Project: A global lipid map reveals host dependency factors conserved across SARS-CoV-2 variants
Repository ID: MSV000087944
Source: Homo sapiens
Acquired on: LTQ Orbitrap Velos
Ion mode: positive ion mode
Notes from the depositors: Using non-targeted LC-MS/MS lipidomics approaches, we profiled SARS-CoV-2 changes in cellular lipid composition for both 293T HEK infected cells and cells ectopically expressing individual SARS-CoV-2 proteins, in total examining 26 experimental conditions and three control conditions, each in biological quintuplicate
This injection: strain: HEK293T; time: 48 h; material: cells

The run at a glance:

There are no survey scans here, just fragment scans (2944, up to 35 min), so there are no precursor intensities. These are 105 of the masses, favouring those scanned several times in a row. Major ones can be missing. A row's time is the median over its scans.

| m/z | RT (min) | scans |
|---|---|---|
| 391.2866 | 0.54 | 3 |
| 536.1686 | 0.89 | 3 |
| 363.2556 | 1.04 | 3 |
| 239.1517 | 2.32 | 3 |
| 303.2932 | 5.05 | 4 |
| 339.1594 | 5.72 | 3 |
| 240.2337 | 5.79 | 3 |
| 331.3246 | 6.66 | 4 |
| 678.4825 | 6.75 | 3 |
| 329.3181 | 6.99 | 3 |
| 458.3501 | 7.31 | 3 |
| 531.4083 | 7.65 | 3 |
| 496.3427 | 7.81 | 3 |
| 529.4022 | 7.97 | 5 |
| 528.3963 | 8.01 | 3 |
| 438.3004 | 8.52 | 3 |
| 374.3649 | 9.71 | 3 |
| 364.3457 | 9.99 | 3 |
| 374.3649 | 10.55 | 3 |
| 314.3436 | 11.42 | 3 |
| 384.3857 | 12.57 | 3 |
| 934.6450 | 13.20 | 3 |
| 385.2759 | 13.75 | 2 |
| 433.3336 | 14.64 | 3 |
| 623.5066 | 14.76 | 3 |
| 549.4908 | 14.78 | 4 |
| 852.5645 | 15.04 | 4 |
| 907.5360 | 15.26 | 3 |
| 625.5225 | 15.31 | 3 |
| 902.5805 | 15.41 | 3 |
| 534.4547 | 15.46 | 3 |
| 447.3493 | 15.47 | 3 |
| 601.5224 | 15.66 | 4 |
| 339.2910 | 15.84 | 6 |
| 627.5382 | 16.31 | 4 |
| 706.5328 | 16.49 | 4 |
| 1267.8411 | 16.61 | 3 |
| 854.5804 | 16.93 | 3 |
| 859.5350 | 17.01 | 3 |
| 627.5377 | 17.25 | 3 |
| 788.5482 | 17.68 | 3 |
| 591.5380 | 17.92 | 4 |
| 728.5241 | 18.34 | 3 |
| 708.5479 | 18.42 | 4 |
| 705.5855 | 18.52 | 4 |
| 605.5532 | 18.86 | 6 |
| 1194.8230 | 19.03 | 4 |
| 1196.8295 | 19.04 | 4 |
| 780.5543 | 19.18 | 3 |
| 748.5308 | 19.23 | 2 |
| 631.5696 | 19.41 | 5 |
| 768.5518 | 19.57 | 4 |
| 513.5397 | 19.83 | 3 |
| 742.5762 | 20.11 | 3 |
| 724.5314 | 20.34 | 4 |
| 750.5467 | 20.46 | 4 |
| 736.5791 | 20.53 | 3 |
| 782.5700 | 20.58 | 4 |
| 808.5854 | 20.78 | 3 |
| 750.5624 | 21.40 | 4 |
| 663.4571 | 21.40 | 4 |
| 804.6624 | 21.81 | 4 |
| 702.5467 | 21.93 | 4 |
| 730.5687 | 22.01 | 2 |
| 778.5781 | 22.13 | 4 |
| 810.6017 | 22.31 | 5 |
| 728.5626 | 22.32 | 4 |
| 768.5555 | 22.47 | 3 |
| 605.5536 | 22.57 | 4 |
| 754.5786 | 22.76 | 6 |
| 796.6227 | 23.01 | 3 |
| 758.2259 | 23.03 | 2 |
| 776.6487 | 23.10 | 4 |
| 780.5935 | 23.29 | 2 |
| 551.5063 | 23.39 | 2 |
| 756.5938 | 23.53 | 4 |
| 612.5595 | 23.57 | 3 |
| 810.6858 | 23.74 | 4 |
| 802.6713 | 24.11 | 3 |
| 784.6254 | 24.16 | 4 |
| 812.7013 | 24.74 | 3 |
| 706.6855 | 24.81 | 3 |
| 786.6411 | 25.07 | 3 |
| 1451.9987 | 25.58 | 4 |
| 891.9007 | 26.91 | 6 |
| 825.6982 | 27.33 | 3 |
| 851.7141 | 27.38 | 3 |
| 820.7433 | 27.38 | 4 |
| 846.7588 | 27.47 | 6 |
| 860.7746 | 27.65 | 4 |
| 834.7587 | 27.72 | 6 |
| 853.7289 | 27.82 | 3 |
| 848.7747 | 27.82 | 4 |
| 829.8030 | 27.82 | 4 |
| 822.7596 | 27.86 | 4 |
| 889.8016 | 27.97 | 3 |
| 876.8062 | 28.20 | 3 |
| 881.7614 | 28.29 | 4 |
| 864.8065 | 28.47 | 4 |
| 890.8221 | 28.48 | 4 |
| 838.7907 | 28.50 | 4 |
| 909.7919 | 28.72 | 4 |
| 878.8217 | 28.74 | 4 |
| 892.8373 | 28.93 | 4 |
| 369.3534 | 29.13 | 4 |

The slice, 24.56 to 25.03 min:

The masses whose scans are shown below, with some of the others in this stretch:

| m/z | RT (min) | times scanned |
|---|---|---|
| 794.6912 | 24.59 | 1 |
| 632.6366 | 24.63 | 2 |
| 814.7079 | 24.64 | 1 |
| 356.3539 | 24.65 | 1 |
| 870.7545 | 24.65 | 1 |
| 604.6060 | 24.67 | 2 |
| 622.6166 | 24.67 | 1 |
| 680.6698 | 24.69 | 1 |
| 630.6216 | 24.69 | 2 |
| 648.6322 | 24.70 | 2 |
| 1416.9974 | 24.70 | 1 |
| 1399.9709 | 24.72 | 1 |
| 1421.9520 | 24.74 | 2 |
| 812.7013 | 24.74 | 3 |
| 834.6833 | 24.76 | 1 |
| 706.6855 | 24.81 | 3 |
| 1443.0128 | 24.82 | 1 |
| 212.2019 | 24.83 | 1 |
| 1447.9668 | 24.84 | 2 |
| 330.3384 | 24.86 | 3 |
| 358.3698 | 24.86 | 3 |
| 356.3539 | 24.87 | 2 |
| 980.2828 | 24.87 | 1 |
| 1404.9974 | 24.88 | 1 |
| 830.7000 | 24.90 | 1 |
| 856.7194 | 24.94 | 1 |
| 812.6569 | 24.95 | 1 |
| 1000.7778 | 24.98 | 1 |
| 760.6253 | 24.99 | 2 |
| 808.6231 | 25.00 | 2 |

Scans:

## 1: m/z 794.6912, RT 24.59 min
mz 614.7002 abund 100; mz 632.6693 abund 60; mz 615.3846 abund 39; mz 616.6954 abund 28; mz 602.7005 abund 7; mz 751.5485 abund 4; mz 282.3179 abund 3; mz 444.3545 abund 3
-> Ion formula probably C48H92NO7+. This scan alone may not settle the call. Much of the strong signal is not assigned to this ion.

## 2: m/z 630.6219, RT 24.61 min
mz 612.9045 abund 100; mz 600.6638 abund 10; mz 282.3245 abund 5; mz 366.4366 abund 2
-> Likely inorganic or metal-containing ion. This scan alone may not settle the call.

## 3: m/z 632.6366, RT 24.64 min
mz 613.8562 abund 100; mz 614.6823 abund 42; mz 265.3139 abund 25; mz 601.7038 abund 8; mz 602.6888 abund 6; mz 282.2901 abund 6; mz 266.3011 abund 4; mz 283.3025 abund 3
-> Ion formula C42H82NO2+; adduct and structure open. This scan alone may not settle the call. Much of the strong signal is not assigned to this ion.

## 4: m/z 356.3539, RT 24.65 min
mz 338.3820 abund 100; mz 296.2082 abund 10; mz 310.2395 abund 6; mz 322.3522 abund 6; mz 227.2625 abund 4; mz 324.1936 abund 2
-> Ion formula C22H46NO2+; adduct and structure open. Much of the strong signal is not assigned to this ion.

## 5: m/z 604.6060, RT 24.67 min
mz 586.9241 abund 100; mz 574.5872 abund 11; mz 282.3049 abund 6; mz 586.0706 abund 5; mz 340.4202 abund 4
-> Ion formula C40H78NO2+; adduct and structure open. This scan alone may not settle the call. Much of the strong signal is not assigned to this ion.

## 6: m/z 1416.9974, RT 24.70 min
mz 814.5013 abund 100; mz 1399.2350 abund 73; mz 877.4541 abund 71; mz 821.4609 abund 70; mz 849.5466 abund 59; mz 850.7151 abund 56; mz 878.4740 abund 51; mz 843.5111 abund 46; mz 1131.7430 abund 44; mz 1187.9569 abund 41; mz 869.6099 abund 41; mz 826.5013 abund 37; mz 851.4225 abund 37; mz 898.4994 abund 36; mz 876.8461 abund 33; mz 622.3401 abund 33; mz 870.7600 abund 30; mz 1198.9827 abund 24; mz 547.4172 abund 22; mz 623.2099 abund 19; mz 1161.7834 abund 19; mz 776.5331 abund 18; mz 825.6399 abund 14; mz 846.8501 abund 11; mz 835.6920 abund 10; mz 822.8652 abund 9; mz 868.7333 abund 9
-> Ion formula probably C77H144NO17P2+. This scan alone may not settle the call.

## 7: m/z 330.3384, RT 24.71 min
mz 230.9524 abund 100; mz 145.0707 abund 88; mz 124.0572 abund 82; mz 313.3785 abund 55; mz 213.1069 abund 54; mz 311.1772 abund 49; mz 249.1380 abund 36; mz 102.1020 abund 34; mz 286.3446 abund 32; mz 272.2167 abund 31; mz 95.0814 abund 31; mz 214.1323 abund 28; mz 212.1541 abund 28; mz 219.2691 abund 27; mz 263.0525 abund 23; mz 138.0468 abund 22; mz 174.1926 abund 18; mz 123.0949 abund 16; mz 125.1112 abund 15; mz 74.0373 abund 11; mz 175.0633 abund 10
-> Ion formula C20H44NO2+; adduct and structure open. Much of the strong signal is not assigned to this ion.

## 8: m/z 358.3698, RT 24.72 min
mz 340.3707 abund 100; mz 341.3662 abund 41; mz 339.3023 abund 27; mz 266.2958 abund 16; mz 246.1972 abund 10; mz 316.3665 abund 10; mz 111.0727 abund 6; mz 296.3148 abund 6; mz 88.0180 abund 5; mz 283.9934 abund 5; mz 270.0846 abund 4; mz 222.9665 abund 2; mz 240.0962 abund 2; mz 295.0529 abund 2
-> Ion formula probably C22H48NO2+. Much of the strong signal is not assigned to this ion.

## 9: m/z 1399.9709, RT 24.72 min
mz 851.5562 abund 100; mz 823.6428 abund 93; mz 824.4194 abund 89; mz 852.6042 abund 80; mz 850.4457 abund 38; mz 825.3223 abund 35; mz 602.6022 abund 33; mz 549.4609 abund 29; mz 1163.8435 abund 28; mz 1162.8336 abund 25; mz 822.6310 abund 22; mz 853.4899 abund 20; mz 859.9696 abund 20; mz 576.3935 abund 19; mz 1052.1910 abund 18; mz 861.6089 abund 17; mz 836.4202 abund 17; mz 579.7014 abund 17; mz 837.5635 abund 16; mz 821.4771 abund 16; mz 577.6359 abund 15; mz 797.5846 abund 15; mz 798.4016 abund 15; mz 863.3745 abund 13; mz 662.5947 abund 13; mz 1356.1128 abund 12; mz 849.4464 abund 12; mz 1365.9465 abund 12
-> Ion formula probably C77H141O17P2+. This ion alone may not settle the call. Much of the strong signal is not assigned to this ion.

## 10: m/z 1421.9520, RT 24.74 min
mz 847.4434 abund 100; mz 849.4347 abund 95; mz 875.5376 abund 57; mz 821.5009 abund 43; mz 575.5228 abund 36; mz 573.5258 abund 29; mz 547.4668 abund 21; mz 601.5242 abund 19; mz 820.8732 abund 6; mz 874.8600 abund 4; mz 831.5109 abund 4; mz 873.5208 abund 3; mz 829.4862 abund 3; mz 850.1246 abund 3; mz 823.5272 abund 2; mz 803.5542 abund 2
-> Ion formula probably C77H140NaO17P2+. This ion alone may not settle the call. Much of the strong signal is not assigned to this ion.

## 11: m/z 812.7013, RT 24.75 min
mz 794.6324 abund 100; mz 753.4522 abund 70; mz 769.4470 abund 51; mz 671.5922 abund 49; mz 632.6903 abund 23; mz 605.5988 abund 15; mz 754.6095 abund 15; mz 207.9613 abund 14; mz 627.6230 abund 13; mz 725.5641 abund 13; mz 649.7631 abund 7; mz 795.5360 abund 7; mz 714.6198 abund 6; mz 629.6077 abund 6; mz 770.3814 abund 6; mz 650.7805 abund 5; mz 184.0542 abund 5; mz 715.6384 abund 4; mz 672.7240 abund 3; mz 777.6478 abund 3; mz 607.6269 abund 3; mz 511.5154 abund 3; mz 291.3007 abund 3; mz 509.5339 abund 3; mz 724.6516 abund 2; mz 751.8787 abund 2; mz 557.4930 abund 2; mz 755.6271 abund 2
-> Ion formula C48H94NO8+; adduct and structure open. This scan alone may not settle the call. Much of the strong signal is not assigned to this ion.

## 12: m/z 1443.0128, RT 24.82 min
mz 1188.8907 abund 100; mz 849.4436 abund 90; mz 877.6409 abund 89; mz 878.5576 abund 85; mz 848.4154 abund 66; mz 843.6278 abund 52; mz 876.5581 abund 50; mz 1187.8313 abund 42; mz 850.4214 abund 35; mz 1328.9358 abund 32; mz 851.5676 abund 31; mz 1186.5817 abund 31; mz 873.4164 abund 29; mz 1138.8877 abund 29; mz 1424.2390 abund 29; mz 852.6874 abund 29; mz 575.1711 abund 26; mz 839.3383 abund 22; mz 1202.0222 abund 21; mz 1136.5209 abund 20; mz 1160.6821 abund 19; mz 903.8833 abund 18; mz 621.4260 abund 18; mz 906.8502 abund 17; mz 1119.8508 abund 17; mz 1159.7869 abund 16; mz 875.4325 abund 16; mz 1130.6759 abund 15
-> Ion formula probably C79H146NO17P2+. Much of the strong signal is not assigned to this ion.

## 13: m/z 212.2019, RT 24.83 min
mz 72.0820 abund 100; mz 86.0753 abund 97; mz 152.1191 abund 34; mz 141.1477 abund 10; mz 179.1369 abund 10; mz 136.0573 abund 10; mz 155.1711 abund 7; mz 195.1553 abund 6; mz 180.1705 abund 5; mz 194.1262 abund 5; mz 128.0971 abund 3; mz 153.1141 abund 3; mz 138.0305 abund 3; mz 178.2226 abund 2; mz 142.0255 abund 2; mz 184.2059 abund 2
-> Ion formula probably C13H26NO+.

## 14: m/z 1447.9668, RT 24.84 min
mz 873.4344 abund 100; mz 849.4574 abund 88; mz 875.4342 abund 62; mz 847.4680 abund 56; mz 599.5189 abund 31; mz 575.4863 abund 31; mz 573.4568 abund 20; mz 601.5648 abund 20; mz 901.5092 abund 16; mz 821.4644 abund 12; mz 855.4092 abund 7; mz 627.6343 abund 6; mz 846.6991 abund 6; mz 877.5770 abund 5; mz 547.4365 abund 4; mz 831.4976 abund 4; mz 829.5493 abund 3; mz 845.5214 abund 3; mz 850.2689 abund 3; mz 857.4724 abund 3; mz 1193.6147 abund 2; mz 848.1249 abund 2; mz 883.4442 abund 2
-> Ion formula probably C79H142NaO17P2+. This ion alone may not settle the call. Much of the strong signal is not assigned to this ion.

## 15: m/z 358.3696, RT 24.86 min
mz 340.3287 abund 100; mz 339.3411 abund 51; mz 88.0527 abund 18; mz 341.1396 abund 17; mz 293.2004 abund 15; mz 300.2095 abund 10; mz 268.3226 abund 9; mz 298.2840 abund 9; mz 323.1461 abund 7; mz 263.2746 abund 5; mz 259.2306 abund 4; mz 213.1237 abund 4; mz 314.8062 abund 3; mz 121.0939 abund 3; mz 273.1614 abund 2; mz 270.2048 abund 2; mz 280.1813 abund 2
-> Ion formula probably C22H48NO2+.

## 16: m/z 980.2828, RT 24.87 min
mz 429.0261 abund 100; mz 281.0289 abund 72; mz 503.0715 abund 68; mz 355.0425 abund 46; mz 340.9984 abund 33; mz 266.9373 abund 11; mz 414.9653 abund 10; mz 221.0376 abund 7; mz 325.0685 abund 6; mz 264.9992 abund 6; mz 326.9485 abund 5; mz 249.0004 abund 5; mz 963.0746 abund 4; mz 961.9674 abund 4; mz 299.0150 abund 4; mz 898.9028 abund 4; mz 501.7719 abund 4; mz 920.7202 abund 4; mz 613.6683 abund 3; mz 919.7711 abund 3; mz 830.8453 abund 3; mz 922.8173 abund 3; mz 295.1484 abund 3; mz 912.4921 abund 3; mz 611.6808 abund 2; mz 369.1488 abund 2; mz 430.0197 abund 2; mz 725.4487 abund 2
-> Likely siloxane background ion. This scan alone may not settle the call.

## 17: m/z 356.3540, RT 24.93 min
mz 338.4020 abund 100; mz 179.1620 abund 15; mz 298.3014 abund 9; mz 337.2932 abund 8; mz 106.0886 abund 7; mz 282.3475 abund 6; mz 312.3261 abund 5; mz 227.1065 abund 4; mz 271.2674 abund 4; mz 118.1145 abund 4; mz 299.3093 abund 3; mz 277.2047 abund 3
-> Ion formula C22H46NO2+; adduct and structure open. Much of the strong signal is not assigned to this ion.

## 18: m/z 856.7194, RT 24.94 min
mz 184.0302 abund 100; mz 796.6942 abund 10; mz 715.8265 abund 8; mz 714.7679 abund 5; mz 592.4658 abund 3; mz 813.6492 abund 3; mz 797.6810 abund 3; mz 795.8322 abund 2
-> Ion formula probably C50H99NO7P+. This scan alone may not settle the call.
Peaks:
184.0302 C8H9O3P+•

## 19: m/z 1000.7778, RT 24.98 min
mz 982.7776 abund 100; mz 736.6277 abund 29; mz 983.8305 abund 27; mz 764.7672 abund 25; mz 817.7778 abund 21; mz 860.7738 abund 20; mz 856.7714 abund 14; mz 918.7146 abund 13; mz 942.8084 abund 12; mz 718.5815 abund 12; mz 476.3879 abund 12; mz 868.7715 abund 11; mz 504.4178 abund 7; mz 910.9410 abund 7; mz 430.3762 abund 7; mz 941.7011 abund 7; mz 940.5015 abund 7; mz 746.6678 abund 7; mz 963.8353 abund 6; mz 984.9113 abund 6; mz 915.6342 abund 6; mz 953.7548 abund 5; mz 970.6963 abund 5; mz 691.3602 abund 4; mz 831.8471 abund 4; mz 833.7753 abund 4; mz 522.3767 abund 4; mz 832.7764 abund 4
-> Ion formula probably C60H107NO8P+.

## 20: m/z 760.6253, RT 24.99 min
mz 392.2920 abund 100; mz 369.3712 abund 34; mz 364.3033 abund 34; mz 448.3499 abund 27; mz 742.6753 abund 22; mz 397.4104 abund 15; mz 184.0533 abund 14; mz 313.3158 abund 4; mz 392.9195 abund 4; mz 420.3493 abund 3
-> Ion formula probably C43H87NO7P+. This scan alone may not settle the call.

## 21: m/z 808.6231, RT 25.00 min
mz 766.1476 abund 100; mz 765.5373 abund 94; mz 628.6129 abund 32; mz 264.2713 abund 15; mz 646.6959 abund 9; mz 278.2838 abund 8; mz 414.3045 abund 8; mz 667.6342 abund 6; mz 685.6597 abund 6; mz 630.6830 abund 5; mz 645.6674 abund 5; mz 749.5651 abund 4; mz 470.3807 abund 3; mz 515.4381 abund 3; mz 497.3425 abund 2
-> Ion formula probably C47H87NO7P+. This scan alone may not settle the call. Much of the strong signal is not assigned to this ion.

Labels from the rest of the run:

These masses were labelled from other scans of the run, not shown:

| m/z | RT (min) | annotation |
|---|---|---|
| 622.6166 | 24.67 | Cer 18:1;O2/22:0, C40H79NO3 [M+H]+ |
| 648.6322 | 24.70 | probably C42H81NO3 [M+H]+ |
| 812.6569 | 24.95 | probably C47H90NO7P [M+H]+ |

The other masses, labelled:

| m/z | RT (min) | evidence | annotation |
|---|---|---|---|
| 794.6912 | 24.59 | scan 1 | tentatively C48H92NO7+ (the spectrum may be mixed) |
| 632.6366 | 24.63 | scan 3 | probably C42H82NO2+ (the spectrum may be mixed) |
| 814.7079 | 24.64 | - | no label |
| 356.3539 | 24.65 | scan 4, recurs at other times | probably C22H46NO2+ (the spectrum may be mixed) (perhaps background, or a peak's tail) |
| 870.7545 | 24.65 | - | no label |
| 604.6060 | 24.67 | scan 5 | probably C40H78NO2+ (the spectrum may be mixed) |
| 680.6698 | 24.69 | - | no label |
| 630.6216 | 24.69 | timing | probably [M+H-H2O]+ of the molecule that gives 648.6322 (C42H81NO3) |
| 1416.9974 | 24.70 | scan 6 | tentatively C77H144NO17P2+ |
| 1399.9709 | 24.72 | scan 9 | tentatively C77H141O17P2+ (the spectrum may be mixed) |
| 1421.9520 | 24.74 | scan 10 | tentatively C77H140NaO17P2+ (the spectrum may be mixed) |
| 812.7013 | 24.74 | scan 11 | probably C48H94NO8+ (the spectrum may be mixed) |
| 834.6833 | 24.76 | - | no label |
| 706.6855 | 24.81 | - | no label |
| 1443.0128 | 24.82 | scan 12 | tentatively C79H146NO17P2+ (the spectrum may be mixed) |
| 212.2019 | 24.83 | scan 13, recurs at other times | tentatively C13H26NO+ (perhaps background, or a peak's tail) |
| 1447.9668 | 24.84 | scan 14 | tentatively C79H142NaO17P2+ (the spectrum may be mixed) |
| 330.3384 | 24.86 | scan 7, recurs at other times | probably C20H44NO2+ (the spectrum may be mixed) (perhaps background, or a peak's tail) |
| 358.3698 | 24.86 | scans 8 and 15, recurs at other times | tentatively C22H48NO2+ (the spectrum may be mixed) (perhaps background, or a peak's tail) |
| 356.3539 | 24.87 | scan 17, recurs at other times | probably C22H46NO2+ (the spectrum may be mixed) (perhaps background, or a peak's tail) |
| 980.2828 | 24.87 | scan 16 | probably a siloxane background ion |
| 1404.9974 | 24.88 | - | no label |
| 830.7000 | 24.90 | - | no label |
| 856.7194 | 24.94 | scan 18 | tentatively C50H99NO7P+ |
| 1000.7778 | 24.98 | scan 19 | tentatively C60H107NO8P+ |
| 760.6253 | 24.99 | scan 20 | tentatively C43H87NO7P+ |
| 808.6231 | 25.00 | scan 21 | tentatively C47H87NO7P+ (the spectrum may be mixed) |

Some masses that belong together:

- At 24.70 min, 2 masses probably come from one molecule, C42H81NO3: 648.6322 [M+H]+ and 630.6216 [M+H-H2O]+.